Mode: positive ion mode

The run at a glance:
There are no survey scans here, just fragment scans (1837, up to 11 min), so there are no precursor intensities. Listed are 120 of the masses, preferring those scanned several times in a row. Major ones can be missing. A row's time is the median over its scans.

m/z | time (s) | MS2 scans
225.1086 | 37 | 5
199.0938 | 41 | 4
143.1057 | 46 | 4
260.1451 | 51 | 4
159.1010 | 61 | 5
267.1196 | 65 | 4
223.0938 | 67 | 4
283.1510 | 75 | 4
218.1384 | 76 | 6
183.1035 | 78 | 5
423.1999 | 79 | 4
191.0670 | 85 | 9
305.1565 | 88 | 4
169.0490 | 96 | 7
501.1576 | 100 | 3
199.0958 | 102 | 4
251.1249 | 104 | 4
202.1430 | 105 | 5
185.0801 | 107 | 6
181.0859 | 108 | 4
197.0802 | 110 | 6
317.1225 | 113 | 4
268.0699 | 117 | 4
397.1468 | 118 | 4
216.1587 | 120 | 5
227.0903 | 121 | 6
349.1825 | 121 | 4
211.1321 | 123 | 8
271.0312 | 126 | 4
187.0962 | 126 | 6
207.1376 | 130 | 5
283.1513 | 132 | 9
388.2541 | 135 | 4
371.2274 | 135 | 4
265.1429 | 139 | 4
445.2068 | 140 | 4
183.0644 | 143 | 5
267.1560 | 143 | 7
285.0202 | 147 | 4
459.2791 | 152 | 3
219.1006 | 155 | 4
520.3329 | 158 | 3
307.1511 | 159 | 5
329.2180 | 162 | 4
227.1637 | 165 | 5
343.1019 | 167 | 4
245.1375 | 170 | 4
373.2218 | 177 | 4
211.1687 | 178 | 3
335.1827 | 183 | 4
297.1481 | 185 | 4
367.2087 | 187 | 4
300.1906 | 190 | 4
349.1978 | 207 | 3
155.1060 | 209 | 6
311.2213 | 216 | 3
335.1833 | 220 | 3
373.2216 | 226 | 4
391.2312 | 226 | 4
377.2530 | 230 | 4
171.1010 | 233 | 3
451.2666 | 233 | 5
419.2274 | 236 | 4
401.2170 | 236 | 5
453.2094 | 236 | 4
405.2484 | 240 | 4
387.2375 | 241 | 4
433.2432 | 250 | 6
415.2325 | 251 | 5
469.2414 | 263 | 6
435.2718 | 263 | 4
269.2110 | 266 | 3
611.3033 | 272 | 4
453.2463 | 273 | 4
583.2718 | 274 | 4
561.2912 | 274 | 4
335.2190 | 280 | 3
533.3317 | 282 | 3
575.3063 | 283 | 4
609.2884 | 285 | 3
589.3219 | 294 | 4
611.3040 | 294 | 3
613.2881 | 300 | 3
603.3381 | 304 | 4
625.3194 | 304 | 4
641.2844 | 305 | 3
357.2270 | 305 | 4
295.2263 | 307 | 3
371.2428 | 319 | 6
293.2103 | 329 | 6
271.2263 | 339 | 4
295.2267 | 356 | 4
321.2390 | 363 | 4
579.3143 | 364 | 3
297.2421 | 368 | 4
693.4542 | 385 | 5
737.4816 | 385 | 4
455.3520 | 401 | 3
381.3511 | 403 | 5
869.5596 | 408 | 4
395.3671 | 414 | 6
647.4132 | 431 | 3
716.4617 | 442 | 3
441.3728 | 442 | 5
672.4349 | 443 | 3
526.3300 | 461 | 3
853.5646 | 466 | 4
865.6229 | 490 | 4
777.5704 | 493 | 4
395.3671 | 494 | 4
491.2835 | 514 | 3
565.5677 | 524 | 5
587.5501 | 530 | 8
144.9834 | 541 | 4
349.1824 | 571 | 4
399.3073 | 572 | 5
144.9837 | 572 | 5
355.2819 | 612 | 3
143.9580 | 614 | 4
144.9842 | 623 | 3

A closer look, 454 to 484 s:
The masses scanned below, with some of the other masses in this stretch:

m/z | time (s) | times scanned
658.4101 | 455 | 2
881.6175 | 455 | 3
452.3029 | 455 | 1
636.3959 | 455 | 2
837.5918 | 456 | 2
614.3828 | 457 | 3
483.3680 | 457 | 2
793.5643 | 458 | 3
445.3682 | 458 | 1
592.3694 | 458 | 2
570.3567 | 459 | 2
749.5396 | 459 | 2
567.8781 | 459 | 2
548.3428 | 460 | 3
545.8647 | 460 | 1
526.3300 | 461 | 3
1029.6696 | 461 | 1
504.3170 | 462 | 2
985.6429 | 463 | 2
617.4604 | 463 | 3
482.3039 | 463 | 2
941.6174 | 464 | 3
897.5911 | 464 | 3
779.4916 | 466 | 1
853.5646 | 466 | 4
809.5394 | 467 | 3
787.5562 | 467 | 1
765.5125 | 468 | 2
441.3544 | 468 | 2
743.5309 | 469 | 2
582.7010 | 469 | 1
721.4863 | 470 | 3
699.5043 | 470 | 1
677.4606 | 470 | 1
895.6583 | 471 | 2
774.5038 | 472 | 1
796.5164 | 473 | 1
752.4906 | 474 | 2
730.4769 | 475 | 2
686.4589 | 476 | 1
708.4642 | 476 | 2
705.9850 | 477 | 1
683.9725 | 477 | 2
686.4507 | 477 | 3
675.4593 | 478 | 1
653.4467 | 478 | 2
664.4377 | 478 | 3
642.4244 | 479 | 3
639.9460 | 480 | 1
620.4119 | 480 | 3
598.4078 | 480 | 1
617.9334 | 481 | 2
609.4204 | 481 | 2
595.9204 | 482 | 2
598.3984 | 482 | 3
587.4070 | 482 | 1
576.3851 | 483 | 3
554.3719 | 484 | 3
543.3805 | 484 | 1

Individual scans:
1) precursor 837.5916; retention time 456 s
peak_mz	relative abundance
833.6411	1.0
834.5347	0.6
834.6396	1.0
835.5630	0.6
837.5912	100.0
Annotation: Tentative composition C42H86NaO14+. Another ion of the same compound would help confirm this.

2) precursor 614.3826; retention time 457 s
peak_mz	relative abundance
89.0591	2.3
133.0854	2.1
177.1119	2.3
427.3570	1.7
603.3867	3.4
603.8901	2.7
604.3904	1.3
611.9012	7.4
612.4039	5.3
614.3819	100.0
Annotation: By mass alone: 89.0591 C4H9O2+.

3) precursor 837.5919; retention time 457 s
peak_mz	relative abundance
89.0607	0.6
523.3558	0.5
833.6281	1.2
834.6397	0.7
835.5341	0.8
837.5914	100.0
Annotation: Tentative composition C42H86NaO14+. Another ion of the same compound would help confirm this.

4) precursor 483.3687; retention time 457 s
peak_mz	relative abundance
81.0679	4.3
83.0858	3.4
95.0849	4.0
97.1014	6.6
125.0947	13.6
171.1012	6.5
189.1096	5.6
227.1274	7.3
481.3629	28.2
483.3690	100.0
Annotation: Tentative composition C28H51O6+. A better scan would help confirm this.

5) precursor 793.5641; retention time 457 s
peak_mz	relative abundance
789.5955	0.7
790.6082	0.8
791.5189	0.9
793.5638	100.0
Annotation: Composition C40H82NaO13+; not identified further. Another ion of the same compound would help confirm this.

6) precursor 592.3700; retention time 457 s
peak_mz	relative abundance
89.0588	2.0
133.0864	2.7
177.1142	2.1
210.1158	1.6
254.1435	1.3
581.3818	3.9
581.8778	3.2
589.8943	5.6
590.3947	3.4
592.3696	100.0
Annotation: By mass alone: 133.0864 C6H13O3+, 89.0588 C4H9O2+.

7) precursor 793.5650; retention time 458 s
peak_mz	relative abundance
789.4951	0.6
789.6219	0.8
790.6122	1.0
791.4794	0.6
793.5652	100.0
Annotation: Tentative composition C40H82NaO13+. Another ion of the same compound would help confirm this.

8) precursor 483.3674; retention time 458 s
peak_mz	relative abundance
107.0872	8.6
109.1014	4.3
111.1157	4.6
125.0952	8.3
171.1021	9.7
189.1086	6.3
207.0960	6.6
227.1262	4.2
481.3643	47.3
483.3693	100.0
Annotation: Tentative composition C28H51O6+. A better scan would help confirm this.

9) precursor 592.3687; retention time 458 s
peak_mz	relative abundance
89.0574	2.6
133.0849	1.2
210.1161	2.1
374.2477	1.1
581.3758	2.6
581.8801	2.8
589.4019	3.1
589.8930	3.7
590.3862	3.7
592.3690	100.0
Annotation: Tentative composition C29H54NO11+. The call may need more than this one scan.

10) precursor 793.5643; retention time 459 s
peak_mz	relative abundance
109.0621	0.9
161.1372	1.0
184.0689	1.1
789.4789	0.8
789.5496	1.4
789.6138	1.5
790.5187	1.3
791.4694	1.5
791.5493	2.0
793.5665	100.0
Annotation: Tentative composition C40H82NaO13+. Another ion of the same compound would help confirm this.

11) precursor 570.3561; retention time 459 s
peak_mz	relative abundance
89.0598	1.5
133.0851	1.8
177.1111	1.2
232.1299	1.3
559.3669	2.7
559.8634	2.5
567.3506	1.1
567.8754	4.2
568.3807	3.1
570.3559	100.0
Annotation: By mass alone: 89.0598 C4H9O2+.

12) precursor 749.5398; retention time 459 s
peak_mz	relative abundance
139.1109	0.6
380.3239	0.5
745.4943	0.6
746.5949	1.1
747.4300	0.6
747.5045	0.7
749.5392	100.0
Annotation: Tentative composition C38H78NaO12+. Another ion of the same compound would help confirm this.

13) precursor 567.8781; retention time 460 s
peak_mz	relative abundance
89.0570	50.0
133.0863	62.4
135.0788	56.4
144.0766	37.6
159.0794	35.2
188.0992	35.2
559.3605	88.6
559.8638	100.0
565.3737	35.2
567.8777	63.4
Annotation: By mass alone: 144.0766 C5H10N3O2+, 133.0863 C6H13O3+.

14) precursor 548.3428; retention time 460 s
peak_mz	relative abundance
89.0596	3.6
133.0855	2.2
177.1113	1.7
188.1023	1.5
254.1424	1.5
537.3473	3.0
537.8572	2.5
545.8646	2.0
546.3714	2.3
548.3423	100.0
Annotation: By mass alone: 133.0855 C6H13O3+, 89.0596 C4H9O2+.

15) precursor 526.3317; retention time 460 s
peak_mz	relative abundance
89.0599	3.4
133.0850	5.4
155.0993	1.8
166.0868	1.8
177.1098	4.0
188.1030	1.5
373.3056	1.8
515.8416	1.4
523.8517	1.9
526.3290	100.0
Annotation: By mass alone: 89.0599 C4H9O2+.

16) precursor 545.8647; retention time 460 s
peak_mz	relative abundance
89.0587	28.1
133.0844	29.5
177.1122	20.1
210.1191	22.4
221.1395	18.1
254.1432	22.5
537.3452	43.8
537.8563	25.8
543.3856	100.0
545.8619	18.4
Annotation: Not annotated.

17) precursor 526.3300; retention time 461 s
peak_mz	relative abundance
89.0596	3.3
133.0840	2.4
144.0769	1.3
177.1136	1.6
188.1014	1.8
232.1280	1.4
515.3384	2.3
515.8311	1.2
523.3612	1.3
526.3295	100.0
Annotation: By mass alone: 89.0596 C4H9O2+.

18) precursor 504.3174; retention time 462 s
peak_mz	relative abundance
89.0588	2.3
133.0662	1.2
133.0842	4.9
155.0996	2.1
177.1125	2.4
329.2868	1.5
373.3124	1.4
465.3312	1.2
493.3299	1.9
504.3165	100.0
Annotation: Tentative composition C25H46NO9+. A better scan would help confirm this.

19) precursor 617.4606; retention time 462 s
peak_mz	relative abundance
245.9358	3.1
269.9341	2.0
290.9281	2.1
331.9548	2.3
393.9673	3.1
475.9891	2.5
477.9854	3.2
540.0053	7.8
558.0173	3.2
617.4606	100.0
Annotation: Tentative composition C32H66NaO9+. Another ion of the same compound would help confirm this.

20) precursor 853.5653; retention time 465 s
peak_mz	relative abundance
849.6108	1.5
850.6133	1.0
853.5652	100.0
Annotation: Tentative composition C42H86KO14+. Another ion of the same compound would help confirm this.

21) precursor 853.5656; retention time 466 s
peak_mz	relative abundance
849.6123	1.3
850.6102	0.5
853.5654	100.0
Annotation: Tentative composition C42H86KO14+. Another ion of the same compound would help confirm this.

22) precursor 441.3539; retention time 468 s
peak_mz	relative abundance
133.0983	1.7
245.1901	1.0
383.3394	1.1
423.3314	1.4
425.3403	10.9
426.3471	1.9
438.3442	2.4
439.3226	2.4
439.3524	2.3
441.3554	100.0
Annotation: No annotation.

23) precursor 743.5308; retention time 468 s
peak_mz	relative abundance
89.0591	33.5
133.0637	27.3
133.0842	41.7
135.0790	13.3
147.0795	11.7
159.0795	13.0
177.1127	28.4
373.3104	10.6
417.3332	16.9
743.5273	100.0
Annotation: By mass alone: 89.0591 C4H9O2+.

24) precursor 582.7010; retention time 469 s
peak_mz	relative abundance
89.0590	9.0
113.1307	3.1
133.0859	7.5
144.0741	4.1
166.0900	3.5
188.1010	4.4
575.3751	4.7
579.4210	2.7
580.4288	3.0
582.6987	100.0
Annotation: By mass alone: 133.0859 C6H13O3+, 89.0590 C4H9O2+.

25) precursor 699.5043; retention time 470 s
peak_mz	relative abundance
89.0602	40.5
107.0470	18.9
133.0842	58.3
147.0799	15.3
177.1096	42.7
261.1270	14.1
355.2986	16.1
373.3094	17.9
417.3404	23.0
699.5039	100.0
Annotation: By mass alone: 89.0602 C4H9O2+.

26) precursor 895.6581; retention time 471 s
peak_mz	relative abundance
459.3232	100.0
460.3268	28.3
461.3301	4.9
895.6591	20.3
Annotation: Tentative composition C60H88NaO4+.

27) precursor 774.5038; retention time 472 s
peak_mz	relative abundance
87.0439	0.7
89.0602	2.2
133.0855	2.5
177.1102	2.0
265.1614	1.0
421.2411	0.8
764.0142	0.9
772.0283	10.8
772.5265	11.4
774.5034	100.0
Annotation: By mass alone: 133.0855 C6H13O3+, 89.0602 C4H9O2+, 87.0439 C4H7O2+.

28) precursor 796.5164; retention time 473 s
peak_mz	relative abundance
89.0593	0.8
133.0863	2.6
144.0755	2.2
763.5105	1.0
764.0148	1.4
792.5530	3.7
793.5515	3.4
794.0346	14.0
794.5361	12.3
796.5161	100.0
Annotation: By mass alone: 133.0863 C6H13O3+, 89.0593 C4H9O2+.

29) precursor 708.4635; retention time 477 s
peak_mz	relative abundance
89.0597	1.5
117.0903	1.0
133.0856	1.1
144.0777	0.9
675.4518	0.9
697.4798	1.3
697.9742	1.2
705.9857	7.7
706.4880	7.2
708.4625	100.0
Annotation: By mass alone: 133.0856 C6H13O3+, 89.0597 C4H9O2+.

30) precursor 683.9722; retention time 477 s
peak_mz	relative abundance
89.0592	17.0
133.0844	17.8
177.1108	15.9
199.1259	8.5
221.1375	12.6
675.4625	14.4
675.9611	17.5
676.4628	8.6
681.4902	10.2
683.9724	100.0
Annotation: By mass alone: 89.0592 C4H9O2+.

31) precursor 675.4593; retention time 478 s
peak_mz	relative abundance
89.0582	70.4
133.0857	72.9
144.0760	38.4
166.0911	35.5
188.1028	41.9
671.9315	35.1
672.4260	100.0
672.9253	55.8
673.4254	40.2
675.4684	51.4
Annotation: By mass alone: 144.0760 C5H10N3O2+, 133.0857 C6H13O3+.

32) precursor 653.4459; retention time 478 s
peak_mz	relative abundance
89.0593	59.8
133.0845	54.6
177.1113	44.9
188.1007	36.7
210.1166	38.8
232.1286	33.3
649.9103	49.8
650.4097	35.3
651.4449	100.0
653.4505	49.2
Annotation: By mass alone: 89.0593 C4H9O2+.

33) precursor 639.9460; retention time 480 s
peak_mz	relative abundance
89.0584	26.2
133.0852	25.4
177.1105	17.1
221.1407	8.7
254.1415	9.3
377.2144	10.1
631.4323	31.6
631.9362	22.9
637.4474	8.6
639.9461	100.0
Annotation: Not annotated.

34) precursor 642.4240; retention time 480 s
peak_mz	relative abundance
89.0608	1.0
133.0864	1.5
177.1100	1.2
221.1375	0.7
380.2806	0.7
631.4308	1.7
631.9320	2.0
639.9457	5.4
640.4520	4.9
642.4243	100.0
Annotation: By mass alone: 133.0864 C6H13O3+.

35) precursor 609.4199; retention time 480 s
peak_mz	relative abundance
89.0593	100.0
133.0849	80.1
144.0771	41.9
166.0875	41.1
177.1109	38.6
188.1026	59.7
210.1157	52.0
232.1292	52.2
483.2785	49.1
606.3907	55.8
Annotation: By mass alone: 89.0593 C4H9O2+.

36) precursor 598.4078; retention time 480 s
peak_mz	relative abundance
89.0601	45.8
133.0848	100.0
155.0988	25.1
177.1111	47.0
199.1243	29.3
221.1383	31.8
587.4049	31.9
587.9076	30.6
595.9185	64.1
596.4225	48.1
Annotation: By mass alone: 89.0601 C4H9O2+.

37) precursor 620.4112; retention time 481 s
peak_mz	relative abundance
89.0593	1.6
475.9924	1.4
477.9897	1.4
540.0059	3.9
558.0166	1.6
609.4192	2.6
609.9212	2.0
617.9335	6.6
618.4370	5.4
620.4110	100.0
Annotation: By mass alone: 89.0593 C4H9O2+.

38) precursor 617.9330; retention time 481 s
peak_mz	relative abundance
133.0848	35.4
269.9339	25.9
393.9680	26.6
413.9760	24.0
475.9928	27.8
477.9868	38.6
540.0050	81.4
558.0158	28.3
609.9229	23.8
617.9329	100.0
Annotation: Reads as inorganic or metal-containing ion. A better scan would help confirm this.

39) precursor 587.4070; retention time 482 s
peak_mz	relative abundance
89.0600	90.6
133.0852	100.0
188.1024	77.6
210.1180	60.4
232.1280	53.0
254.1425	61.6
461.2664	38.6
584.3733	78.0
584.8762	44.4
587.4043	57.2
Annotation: By mass alone: 89.0600 C4H9O2+.

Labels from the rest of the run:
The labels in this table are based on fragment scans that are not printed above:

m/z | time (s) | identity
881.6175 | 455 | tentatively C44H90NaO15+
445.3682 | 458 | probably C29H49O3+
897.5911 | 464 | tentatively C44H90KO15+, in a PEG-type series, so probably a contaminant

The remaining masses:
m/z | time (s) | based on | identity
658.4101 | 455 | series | likely a PEG-type polymer or detergent, one of a series with steps of C2H4O
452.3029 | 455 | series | likely a PEG-type polymer or detergent, one of a series with steps of C2H4O
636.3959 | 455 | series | likely a PEG-type polymer or detergent, one of a series with steps of C2H4O
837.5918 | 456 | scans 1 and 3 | tentatively C42H86NaO14+
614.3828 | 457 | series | likely a PEG-type polymer or detergent, one of a series with steps of C2H4O
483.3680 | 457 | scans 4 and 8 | tentatively C28H51O6+
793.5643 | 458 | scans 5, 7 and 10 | probably C40H82NaO13+
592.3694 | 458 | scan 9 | tentatively C29H54NO11+, in a PEG-type series, so probably a contaminant
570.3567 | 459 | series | likely a PEG-type polymer or detergent, one of a series with steps of C2H4O
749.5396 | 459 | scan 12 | tentatively C38H78NaO12+
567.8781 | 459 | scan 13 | unknown
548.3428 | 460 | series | likely a PEG-type polymer or detergent, one of a series with steps of C2H4O
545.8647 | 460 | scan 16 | unknown
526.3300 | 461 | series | likely a PEG-type polymer or detergent, one of a series with steps of C2H4O
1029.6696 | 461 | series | likely a PEG-type polymer or detergent, one of a series with steps of C2H4O
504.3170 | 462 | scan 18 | tentatively C25H46NO9+, in a PEG-type series, so probably a contaminant
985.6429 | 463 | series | likely a PEG-type polymer or detergent, one of a series with steps of C2H4O
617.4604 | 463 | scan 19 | tentatively C32H66NaO9+
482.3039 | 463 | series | likely a PEG-type polymer or detergent, one of a series with steps of C2H4O
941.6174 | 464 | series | likely a PEG-type polymer or detergent, one of a series with steps of C2H4O
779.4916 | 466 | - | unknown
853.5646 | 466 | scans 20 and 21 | tentatively C42H86KO14+, in a PEG-type series, so probably a contaminant
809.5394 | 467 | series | likely a PEG-type polymer or detergent, one of a series with steps of C2H4O
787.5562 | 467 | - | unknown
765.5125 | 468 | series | likely a PEG-type polymer or detergent, one of a series with steps of C2H4O
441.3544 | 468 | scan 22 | unknown
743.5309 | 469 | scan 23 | unknown
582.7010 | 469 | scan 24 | unknown
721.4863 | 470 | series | likely a PEG-type polymer or detergent, one of a series with steps of C2H4O
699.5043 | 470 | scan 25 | unknown
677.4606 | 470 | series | likely a PEG-type polymer or detergent, one of a series with steps of C2H4O
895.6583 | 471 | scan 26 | tentatively C60H88NaO4+
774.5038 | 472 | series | likely a PEG-type polymer or detergent, one of a series with steps of C2H4O
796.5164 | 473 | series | likely a PEG-type polymer or detergent, one of a series with steps of C2H4O
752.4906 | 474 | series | likely a PEG-type polymer or detergent, one of a series with steps of C2H4O
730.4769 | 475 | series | likely a PEG-type polymer or detergent, one of a series with steps of C2H4O
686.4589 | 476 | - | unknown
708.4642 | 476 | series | likely a PEG-type polymer or detergent, one of a series with steps of C2H4O
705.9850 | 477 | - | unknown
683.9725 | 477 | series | likely a PEG-type polymer or detergent, one of a series with steps of C2H4O
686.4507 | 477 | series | likely a PEG-type polymer or detergent, one of a series with steps of C2H4O
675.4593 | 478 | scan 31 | unknown
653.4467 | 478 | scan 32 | unknown
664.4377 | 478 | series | likely a PEG-type polymer or detergent, one of a series with steps of C2H4O
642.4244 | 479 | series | likely a PEG-type polymer or detergent, one of a series with steps of C2H4O
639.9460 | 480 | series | likely a PEG-type polymer or detergent, one of a series with steps of C2H4O
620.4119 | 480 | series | likely a PEG-type polymer or detergent, one of a series with steps of C2H4O
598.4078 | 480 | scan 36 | unknown
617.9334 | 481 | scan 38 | probably an inorganic or metal-containing ion
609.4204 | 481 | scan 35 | unknown
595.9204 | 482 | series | likely a PEG-type polymer or detergent, one of a series with steps of C2H4O
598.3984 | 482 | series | likely a PEG-type polymer or detergent, one of a series with steps of C2H4O
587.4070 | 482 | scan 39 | unknown
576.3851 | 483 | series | likely a PEG-type polymer or detergent, one of a series with steps of C2H4O
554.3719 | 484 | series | likely a PEG-type polymer or detergent, one of a series with steps of C2H4O
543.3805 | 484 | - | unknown